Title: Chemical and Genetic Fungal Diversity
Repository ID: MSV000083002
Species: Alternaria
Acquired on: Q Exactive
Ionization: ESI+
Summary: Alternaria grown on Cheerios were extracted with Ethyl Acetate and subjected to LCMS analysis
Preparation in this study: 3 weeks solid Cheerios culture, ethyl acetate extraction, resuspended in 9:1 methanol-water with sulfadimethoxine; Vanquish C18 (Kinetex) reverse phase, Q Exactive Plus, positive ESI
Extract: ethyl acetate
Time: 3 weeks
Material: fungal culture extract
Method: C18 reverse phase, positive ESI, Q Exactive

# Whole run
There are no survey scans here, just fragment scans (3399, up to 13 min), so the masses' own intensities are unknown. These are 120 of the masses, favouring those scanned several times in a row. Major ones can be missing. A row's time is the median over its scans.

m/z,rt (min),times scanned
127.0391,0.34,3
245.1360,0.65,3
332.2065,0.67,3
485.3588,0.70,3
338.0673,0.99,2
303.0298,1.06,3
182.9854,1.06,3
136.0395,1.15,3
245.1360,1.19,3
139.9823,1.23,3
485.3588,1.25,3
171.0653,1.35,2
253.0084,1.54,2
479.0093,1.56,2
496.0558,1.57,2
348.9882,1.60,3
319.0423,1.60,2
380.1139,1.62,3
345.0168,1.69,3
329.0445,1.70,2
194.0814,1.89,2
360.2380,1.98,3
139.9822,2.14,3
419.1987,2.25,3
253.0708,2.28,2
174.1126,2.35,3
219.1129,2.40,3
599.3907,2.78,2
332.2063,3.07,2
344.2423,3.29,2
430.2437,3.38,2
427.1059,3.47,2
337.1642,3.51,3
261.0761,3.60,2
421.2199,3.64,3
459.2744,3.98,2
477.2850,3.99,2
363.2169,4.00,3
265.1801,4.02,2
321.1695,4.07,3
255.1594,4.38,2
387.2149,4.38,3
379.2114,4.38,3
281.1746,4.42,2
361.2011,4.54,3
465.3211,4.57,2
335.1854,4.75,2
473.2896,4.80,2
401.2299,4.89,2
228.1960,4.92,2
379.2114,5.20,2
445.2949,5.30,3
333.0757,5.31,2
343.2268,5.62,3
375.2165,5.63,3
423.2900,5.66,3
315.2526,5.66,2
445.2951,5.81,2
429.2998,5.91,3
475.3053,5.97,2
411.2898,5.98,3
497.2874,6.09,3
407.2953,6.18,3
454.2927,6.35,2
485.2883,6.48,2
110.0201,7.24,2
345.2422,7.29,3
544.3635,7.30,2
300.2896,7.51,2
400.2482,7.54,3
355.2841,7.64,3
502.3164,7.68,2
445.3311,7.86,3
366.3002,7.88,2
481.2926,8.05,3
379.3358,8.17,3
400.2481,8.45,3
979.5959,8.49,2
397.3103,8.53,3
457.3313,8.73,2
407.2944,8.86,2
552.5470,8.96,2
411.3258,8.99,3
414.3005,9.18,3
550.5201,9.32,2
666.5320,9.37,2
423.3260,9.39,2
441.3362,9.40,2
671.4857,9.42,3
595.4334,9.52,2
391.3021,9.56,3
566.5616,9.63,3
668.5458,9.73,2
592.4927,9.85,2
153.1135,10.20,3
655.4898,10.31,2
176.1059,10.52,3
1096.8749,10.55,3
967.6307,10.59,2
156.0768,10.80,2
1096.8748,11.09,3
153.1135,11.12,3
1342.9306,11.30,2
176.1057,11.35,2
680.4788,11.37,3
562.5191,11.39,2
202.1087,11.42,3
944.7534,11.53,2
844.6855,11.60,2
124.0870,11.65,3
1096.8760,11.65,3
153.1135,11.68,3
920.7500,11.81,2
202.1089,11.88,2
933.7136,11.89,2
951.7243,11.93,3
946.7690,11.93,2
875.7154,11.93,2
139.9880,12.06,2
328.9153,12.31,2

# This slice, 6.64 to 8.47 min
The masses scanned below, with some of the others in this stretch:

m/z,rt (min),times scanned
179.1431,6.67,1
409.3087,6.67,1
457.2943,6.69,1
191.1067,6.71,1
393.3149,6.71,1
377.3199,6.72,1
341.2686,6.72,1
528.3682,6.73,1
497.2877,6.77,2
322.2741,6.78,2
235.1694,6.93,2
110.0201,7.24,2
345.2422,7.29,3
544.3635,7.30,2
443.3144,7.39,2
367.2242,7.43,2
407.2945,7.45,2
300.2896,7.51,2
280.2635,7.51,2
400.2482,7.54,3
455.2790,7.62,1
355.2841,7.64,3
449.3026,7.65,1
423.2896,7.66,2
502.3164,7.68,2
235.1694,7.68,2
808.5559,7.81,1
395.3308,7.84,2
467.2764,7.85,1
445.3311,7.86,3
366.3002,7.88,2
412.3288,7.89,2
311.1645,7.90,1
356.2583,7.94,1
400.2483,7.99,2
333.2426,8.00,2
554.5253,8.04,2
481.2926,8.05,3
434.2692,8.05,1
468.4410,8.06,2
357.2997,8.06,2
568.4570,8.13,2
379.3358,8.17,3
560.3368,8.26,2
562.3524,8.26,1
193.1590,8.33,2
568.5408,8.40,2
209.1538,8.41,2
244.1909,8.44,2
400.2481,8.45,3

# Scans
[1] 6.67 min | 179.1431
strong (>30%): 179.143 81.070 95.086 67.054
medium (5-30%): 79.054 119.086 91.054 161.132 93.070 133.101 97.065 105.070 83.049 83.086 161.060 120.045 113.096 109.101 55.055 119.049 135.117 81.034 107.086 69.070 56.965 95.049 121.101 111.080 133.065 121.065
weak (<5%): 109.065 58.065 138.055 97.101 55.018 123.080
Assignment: Composition C12H19O+; not identified further. Confidence 0.99.
Peaks:
- 55.018 C3H3O+ (C9H16 lost)
- 55.055 C4H7+ (C8H12O lost)
- 67.054 C5H7+ (C7H12O lost)
- 69.070 C5H9+ (C7H10O lost)
- 79.054 C6H7+ (C6H12O lost)
- 81.034 C5H5O+ (C7H14 lost)
- 81.070 C6H9+ (C6H10O lost)
- 83.049 C5H7O+ (C7H12 lost)
- 83.086 C6H11+ (C6H8O lost)
- 91.054 C7H7+ (C5H12O lost)
- 93.070 C7H9+ (C5H10O lost)
- 95.049 C6H7O+ (C6H12 lost)
- 95.086 C7H11+ (C5H8O lost)
- 97.065 C6H9O+ (C6H10 lost)
- 97.101 C7H13+ (C5H6O lost)
- 105.070 C8H9+ (C4H10O lost)
- 107.086 C8H11+ (C4H8O lost)
- 109.065 C7H9O+ (C5H10 lost)
- 109.101 C8H13+ (C4H6O lost)
- 111.080 C7H11O+ (C5H8 lost)
- 113.096 C7H13O+ (C5H6 lost)
- 119.086 C9H11+ (C3H8O lost)
- 121.065 C8H9O+ (C4H10 lost)
- 123.080 C8H11O+ (C4H8 lost)
- 133.101 C10H13+ (C2H6O lost)
- 135.117 C10H15+ (C2H4O lost)
- 161.132 C12H17+ (H2O lost)
- 179.143 C12H19O+ precursor

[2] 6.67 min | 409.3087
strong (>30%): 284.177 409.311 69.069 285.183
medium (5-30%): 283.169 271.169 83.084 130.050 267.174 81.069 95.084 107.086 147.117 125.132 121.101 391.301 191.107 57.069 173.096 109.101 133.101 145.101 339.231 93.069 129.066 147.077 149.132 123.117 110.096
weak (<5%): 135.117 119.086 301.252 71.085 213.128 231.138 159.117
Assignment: Composition C28H41O2+; not identified further. Confidence 0.98.
Peaks:
- 57.069 C4H9+
- 69.069 C5H9+
- 71.085 C5H11+
- 107.086 C8H11+
- 109.101 C8H13+
- 119.086 C9H11+
- 123.117 C9H15+
- 125.132 C9H17+
- 133.101 C10H13+
- 135.117 C10H15+
- 145.101 C11H13+
- 147.117 C11H15+
- 149.132 C11H17+
- 173.096 C12H13O+
- 191.107 C12H15O2+
- 213.128 C15H17O+ (C13H24O lost)
- 231.138 C15H19O2+ (C13H22 lost)
- 267.174 C19H23O+ (C9H18O lost)
- 271.169 C18H23O2+ (C10H18 lost)
- 283.169 C19H23O2+ (C9H18 lost)
- 284.177 C19H24O2+•
- 301.252 C21H33O+ (C7H8O lost)
- 391.301 C28H39O+ (H2O lost)
- 409.311 C28H41O2+ precursor

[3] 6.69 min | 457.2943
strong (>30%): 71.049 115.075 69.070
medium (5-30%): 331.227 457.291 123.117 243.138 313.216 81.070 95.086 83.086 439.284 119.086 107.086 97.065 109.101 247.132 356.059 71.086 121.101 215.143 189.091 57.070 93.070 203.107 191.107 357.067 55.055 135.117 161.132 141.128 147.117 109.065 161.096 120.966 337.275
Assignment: Ion formula probably C28H41O5+. Confidence 0.78.
Peaks:
- 55.055 C4H7+
- 57.070 C4H9+
- 69.070 C5H9+
- 71.049 C4H7O+
- 71.086 C5H11+
- 81.070 C6H9+
- 83.086 C6H11+
- 93.070 C7H9+
- 95.086 C7H11+
- 97.065 C6H9O+
- 107.086 C8H11+
- 109.065 C7H9O+
- 109.101 C8H13+
- 115.075 C6H11O2+
- 119.086 C9H11+
- 123.117 C9H15+
- 135.117 C10H15+
- 141.128 C9H17O+
- 147.117 C11H15+
- 161.096 C11H13O+
- 161.132 C12H17+
- 189.091 C12H13O2+
- 191.107 C12H15O2+
- 203.107 C13H15O2+
- 215.143 C15H19O+
- 243.138 C16H19O2+
- 247.132 C15H19O3+
- 313.216 C21H29O2+ (C7H12O3 lost)
- 331.227 C21H31O3+ (C7H10O2 lost)
- 337.275 C21H37O3+ (C7H4O2 lost)
- 439.284 C28H39O4+ (H2O lost)
- 457.291 C28H41O5+ precursor

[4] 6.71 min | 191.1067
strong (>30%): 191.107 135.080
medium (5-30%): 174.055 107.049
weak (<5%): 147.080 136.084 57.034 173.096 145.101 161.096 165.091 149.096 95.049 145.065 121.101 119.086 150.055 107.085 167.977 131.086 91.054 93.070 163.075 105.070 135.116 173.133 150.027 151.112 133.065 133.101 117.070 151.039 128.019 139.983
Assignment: Composition C12H15O2+; not identified further. Confidence 1.00.
Peaks:
- 57.034 C3H5O+ (C9H10O lost)
- 107.049 C7H7O+ (C5H8O lost)
- 135.080 C9H11O+ (C3H4O lost)
- 147.080 C10H11O+ (C2H4O lost)
- 191.107 C12H15O2+ precursor

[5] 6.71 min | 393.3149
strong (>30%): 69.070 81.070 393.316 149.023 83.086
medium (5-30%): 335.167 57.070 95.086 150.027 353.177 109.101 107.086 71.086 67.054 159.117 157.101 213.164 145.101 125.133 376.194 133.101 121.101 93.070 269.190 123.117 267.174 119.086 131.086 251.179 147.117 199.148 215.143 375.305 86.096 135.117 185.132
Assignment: Composition C28H41O+; not identified further. Confidence 0.98.
Structure candidates for C28H44O3 [M+H-2H2O]+, most likely first:
- 3beta,5alpha-dihydroxyergosta-7,22-dien-6-one, CC(C)C(C)C=CC(C)C1CCC2C3=CC(=O)C4(O)CC(O)CCC4(C)C3CCC21C (5%)
- CC(C)C(C)C=CC(C)C1CCC2C3=CC(O)C45CC(O)CCC4(C)C3(CCC21C)O5 (5%)
- CC(C)C(C)C=CC(C)C1CCC2C3(O)C=CC4(O)CC(O)CCC4(C)C3=CCC12C (4%)
- something else (86%)
Peaks:
- 57.070 C4H9+
- 67.054 C5H7+
- 69.070 C5H9+
- 71.086 C5H11+
- 81.070 C6H9+
- 83.086 C6H11+
- 93.070 C7H9+
- 95.086 C7H11+
- 107.086 C8H11+
- 109.101 C8H13+
- 119.086 C9H11+
- 123.117 C9H15+
- 125.133 C9H17+
- 131.086 C10H11+
- 133.101 C10H13+
- 135.117 C10H15+
- 145.101 C11H13+
- 147.117 C11H15+
- 157.101 C12H13+
- 159.117 C12H15+
- 185.132 C14H17+
- 199.148 C15H19+ (C13H22O lost)
- 213.164 C16H21+ (C12H20O lost)
- 215.143 C15H19O+ (C13H22 lost)
- 251.179 C19H23+ (C9H18O lost)
- 267.174 C19H23O+ (C9H18 lost)
- 269.190 C19H25O+ (C9H16 lost)
- 375.305 C28H39+ (H2O lost)
- 393.316 C28H41O+ precursor

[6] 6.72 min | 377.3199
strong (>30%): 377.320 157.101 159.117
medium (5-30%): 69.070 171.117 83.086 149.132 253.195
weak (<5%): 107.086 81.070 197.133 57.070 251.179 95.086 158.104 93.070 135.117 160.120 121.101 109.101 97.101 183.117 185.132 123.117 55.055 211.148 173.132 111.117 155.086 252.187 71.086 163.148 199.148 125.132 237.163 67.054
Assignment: Composition C28H41+; not identified further. Confidence 0.99.
Structure candidates for C28H44O2 [M+H-2H2O]+, most likely first:
- CC1=C(C=CC2=CCCC3(C)C2CCC3C(C)C=CC(C)C(C)C)CC(O)CC1O (6%)
- CC(C)C(C)C=CC(C)C1CCC2C3=C(CCC21C)C1(C)CCC(O)CC1(O)C=C3 (in silico) (5%)
- something else (89%)
Peaks:
- 55.055 C4H7+
- 57.070 C4H9+
- 69.070 C5H9+
- 81.070 C6H9+
- 83.086 C6H11+
- 93.070 C7H9+
- 95.086 C7H11+
- 97.101 C7H13+
- 107.086 C8H11+
- 109.101 C8H13+
- 123.117 C9H15+
- 135.117 C10H15+
- 149.132 C11H17+
- 157.101 C12H13+
- 159.117 C12H15+
- 171.117 C13H15+
- 183.117 C14H15+ (C14H26 lost)
- 185.132 C14H17+ (C14H24 lost)
- 197.133 C15H17+ (C13H24 lost)
- 211.148 C16H19+ (C12H22 lost)
- 251.179 C19H23+ (C9H18 lost)
- 253.195 C19H25+ (C9H16 lost)
- 377.320 C28H41+ precursor

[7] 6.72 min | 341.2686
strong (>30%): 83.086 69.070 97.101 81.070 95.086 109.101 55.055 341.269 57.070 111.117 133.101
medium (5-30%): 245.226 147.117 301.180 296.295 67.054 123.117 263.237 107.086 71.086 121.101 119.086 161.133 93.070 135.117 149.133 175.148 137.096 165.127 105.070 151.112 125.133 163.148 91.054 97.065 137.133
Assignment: Composition C20H37O4+; not identified further. Confidence 1.00. Class: Fatty Acyls.
Peaks:
- 55.055 C4H7+
- 57.070 C4H9+
- 67.054 C5H7+
- 69.070 C5H9+
- 71.086 C5H11+
- 81.070 C6H9+
- 83.086 C6H11+
- 91.054 C7H7+
- 93.070 C7H9+
- 95.086 C7H11+
- 97.065 C6H9O+
- 97.101 C7H13+
- 105.070 C8H9+
- 107.086 C8H11+
- 109.101 C8H13+
- 111.117 C8H15+
- 119.086 C9H11+
- 123.117 C9H15+
- 125.133 C9H17+
- 133.101 C10H13+
- 135.117 C10H15+
- 137.096 C9H13O+
- 137.133 C10H17+
- 147.117 C11H15+
- 149.133 C11H17+ (C9H20O4 lost)
- 151.112 C10H15O+ (C10H22O3 lost)
- 161.133 C12H17+
- 163.148 C12H19+ (C8H18O4 lost)
- 165.127 C11H17O+ (C9H20O3 lost)
- 175.148 C13H19+
- 245.226 C18H29+
- 263.237 C18H31O+ (C2H6O3 lost)
- 341.269 C20H37O4+ precursor

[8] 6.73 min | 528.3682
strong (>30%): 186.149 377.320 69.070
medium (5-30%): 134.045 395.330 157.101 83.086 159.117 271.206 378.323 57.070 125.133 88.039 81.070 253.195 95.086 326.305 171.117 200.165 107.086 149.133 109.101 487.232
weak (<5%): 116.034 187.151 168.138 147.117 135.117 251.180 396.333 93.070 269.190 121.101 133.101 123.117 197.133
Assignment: Ion formula probably C32H50NO5+. Another ion of the same compound would help confirm this. Confidence 0.85.
Peaks:
- 57.070 C4H9+
- 69.070 C5H9+
- 81.070 C6H9+
- 83.086 C6H11+
- 88.039 C3H6NO2+
- 93.070 C7H9+
- 95.086 C7H11+
- 107.086 C8H11+
- 109.101 C8H13+
- 116.034 C4H6NO3+
- 125.133 C9H17+
- 134.045 C4H8NO4+
- 135.117 C10H15+
- 147.117 C11H15+
- 149.133 C11H17+
- 157.101 C12H13+
- 159.117 C12H15+
- 168.138 C10H18NO+
- 171.117 C13H15+
- 186.149 C10H20NO2+
- 200.165 C11H22NO2+
- 251.180 C19H23+
- 253.195 C19H25+
- 269.190 C19H25O+
- 271.206 C19H27O+
- 326.305 C20H40NO2+
- 377.320 C28H41+ (C4H9NO5 lost)
- 395.330 C28H43O+ (C4H7NO4 lost)

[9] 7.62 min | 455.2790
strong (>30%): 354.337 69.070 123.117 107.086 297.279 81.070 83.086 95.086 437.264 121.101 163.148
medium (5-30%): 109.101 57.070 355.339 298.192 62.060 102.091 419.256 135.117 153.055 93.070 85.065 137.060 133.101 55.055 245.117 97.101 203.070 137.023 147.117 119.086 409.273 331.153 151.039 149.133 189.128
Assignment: Mass differences fit CH2O2 to 409.273. Small ions: 163.148 C12H19+, 153.055 C8H9O3+, 149.133 C11H17+, 147.117 C11H15+, 135.117 C10H15+, 133.101 C10H13+, 123.117 C9H15+, 119.086 C9H11+, 109.101 C8H13+, 107.086 C8H11+, 102.091 C5H12NO+, 97.101 C7H13+, 95.086 C7H11+, 93.070 C7H9+, 85.065 C5H9O+, 83.086 C6H11+, 81.070 C6H9+, 69.070 C5H9+, 62.060 C2H8NO+, 57.070 C4H9+, 55.055 C4H7+.

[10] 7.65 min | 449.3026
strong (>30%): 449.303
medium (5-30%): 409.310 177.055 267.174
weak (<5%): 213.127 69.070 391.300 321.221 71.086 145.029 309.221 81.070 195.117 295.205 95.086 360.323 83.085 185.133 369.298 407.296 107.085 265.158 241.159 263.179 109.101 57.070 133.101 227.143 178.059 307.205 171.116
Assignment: Composition C28H42NaO3+; not identified further. Another ion of the same compound would help confirm this. Confidence 0.93.
Peaks:
- 69.070 C5H9+
- 71.086 C5H11+
- 81.070 C6H9+
- 95.086 C7H11+
- 145.029 C9H5O2+
- 177.055 C10H9O3+
- 195.117 C15H15+
- 213.127 C15H17O+
- 267.174 C19H23O+ (C9H19NaO2 lost)
- 295.205 C21H27O+ (C7H15NaO2 lost)
- 309.221 C22H29O+ (C6H13NaO2 lost)
- 321.221 C23H29O+
- 391.300 C28H39O+
- 409.310 C28H41O2+ (HNaO lost)
- 449.303 C28H42NaO3+ precursor

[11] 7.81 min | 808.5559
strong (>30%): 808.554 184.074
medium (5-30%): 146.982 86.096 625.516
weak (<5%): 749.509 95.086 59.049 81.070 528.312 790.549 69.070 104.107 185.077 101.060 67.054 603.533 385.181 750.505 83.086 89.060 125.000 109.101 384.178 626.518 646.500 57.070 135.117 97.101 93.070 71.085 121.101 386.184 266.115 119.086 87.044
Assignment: Small ions: 104.107 C5H14NO+, 101.060 C5H9O2+, 95.086 C7H11+, 86.096 C5H12N+, 81.070 C6H9+, 69.070 C5H9+, 67.054 C5H7+, 59.049 C3H7O+.

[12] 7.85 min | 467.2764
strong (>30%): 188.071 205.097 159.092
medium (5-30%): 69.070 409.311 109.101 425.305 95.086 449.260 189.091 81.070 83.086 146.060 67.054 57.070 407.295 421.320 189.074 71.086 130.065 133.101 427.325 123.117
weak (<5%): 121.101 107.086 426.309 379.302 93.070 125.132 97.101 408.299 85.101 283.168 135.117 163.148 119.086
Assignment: Ion formula probably C27H40NaO5+. Another ion of the same compound would help confirm this.

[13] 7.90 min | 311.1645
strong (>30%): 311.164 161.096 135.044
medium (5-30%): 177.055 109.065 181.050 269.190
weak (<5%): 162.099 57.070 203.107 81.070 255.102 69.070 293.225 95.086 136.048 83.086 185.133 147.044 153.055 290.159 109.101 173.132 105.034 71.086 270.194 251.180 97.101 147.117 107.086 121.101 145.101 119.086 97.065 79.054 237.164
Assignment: Tentative: Avobenzone (C20H22O3, [M+H]+), COc1ccc(C(=O)CC(=O)c2ccc(C(C)(C)C)cc2)cc1, or a close isomer. (Phenylpropanoids and polyketides / Linear 1,3-diarylpropanoids).
Peaks:
- 95.086 C7H11+
- 97.101 C7H13+
- 105.034 C7H5O+
- 109.101 C8H13+
- 135.044 C8H7O2+ (C12H16O lost)
- 147.044 C9H7O2+ (C11H16O lost)
- 161.096 C11H13O+ (C9H10O2 lost)
- 177.055 C10H9O3+ (C10H14 lost)
- 203.107 C13H15O2+ (C7H8O lost)
- 255.102 C16H15O3+ (C4H8 lost)
- 311.164 C20H23O3+ precursor

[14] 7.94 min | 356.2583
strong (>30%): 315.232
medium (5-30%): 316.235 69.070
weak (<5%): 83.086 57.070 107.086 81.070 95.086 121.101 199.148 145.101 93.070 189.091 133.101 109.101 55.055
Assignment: Composition C23H34NO2+; not identified further. Another ion of the same compound would help confirm this. Confidence 0.95.
Peaks:
- 69.070 C5H9+
- 315.232 C21H31O2+ (C2H3N lost)

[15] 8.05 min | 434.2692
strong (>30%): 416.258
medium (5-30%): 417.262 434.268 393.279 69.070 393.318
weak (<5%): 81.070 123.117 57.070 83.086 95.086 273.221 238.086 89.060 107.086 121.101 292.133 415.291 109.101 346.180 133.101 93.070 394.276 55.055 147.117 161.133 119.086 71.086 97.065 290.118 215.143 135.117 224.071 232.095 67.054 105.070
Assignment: C28H36NO3+; most likely C28H35NO3 as [M+H]+. No structure assigned. Confidence 0.89.
Peaks:
- 57.070 C4H9+
- 69.070 C5H9+
- 81.070 C6H9+
- 83.086 C6H11+
- 95.086 C7H11+
- 123.117 C9H15+
- 416.258 C28H34NO2+ (H2O lost)
- 434.268 C28H36NO3+ precursor

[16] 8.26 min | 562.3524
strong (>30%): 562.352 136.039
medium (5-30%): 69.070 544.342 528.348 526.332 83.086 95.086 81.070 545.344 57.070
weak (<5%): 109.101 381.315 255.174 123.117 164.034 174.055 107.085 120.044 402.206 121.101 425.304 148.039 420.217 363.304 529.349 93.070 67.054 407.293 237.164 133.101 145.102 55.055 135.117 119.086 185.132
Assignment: Precursor ion composition C35H48NO5+; no structure assigned.
Peaks:
- 55.055 C4H7+
- 57.070 C4H9+
- 67.054 C5H7+
- 69.070 C5H9+
- 81.070 C6H9+
- 83.086 C6H11+
- 93.070 C7H9+
- 95.086 C7H11+
- 107.085 C8H11+
- 109.101 C8H13+
- 119.086 C9H11+
- 120.044 C7H6NO+
- 123.117 C9H15+
- 133.101 C10H13+
- 135.117 C10H15+
- 136.039 C7H6NO2+
- 145.102 C11H13+
- 148.039 C8H6NO2+
- 164.034 C8H6NO3+
- 174.055 C10H8NO2+
- 185.132 C14H17+
- 237.164 C18H21+
- 255.174 C18H23O+
- 363.304 C27H39+ (C8H9NO5 lost)
- 381.315 C27H41O+ (C8H7NO4 lost)
- 402.206 C26H28NO3+ (C9H20O2 lost)
- 407.293 C28H39O2+ (C7H9NO3 lost)
- 420.217 C26H30NO4+ (C9H18O lost)
- 425.304 C28H41O3+ (C7H7NO2 lost)
- 526.332 C35H44NO3+ (2 H2O lost)
- 544.342 C35H46NO4+ (H2O lost)
- 562.352 C35H48NO5+ precursor

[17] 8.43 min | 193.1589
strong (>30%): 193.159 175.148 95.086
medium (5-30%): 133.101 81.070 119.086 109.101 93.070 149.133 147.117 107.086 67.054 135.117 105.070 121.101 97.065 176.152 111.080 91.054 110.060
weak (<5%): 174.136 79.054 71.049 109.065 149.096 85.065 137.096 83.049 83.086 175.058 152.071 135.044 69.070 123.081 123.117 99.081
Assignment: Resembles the [M+H-2H2O]+ spectrum of 12-Hydroxy lauric acid (O=C(O)CCCCCCCCCCCO, m/z 181.1587); the precursor differs by +C. 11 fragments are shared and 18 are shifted. Ion formula C13H21O+. The scaffold is a hypothesis.
Peaks:
- 67.054 C5H7+ (C8H14O lost)
- 69.070 C5H9+ (C8H12O lost)
- 71.049 C4H7O+ (C9H14 lost)
- 79.054 C6H7+ (C7H14O lost)
- 81.070 C6H9+ (C7H12O lost)
- 83.049 C5H7O+ (C8H14 lost)
- 83.086 C6H11+ (C7H10O lost)
- 85.065 C5H9O+ (C8H12 lost)
- 91.054 C7H7+ (C6H14O lost)
- 93.070 C7H9+ (C6H12O lost)
- 95.086 C7H11+ (C6H10O lost)
- 97.065 C6H9O+ (C7H12 lost)
- 99.081 C6H11O+ (C7H10 lost)
- 105.070 C8H9+ (C5H12O lost)
- 107.086 C8H11+ (C5H10O lost)
- 109.065 C7H9O+ (C6H12 lost)
- 109.101 C8H13+ (C5H8O lost)
- 111.080 C7H11O+ (C6H10 lost)
- 119.086 C9H11+ (C4H10O lost)
- 123.081 C8H11O+ (C5H10 lost)
- 123.117 C9H15+ (C4H6O lost)
- 133.101 C10H13+ (C3H8O lost)
- 135.117 C10H15+ (C3H6O lost)
- 137.096 C9H13O+ (C4H8 lost)
- 147.117 C11H15+ (C2H6O lost)
- 149.133 C11H17+ (C2H4O lost)
- 175.148 C13H19+ (H2O lost)
- 193.159 C13H21O+ precursor

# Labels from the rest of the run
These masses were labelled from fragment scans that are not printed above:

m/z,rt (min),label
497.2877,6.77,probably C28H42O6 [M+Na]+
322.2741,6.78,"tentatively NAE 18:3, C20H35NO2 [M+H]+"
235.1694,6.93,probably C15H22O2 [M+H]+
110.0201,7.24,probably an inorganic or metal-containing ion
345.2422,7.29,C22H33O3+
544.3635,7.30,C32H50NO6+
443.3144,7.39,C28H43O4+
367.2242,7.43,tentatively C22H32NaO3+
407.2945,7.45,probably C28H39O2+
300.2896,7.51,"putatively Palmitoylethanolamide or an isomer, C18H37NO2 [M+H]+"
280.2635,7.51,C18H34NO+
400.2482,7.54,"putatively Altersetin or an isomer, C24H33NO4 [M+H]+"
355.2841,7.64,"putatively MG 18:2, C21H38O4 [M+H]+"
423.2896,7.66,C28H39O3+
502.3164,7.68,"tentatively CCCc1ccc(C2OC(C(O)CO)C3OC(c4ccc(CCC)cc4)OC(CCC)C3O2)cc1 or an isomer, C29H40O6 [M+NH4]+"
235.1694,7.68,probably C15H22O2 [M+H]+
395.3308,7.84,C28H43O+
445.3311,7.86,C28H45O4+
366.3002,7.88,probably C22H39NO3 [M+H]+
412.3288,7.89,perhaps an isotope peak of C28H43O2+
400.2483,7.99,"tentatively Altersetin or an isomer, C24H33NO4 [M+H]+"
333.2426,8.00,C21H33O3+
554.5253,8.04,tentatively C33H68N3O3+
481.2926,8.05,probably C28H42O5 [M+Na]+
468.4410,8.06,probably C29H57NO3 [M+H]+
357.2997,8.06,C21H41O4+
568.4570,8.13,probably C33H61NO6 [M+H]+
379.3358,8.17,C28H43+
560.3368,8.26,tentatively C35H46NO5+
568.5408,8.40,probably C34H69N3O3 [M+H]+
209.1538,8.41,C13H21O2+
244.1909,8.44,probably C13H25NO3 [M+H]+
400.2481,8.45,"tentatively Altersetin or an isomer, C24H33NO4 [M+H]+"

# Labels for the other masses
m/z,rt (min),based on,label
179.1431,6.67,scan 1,C12H19O+
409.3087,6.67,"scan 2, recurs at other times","C28H41O2+ (perhaps background, or a peak's tail)"
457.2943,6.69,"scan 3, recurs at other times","tentatively C28H41O5+ (perhaps background, or a peak's tail)"
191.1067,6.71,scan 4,C12H15O2+
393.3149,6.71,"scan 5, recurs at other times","C28H41O+ (perhaps background, or a peak's tail)"
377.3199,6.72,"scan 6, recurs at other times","C28H41+ (perhaps background, or a peak's tail)"
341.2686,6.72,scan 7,C20H37O4+
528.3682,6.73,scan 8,tentatively C32H50NO5+
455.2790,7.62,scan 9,no label
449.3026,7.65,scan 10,probably C28H42NaO3+
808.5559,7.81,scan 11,no label
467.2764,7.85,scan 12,tentatively C27H40NaO5+
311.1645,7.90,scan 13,"tentatively Avobenzone or an isomer, C20H22O3 [M+H]+"
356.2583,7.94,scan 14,probably C23H34NO2+
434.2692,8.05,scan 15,probably C28H35NO3 [M+H]+
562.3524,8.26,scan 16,C35H48NO5+
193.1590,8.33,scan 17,C13H21O+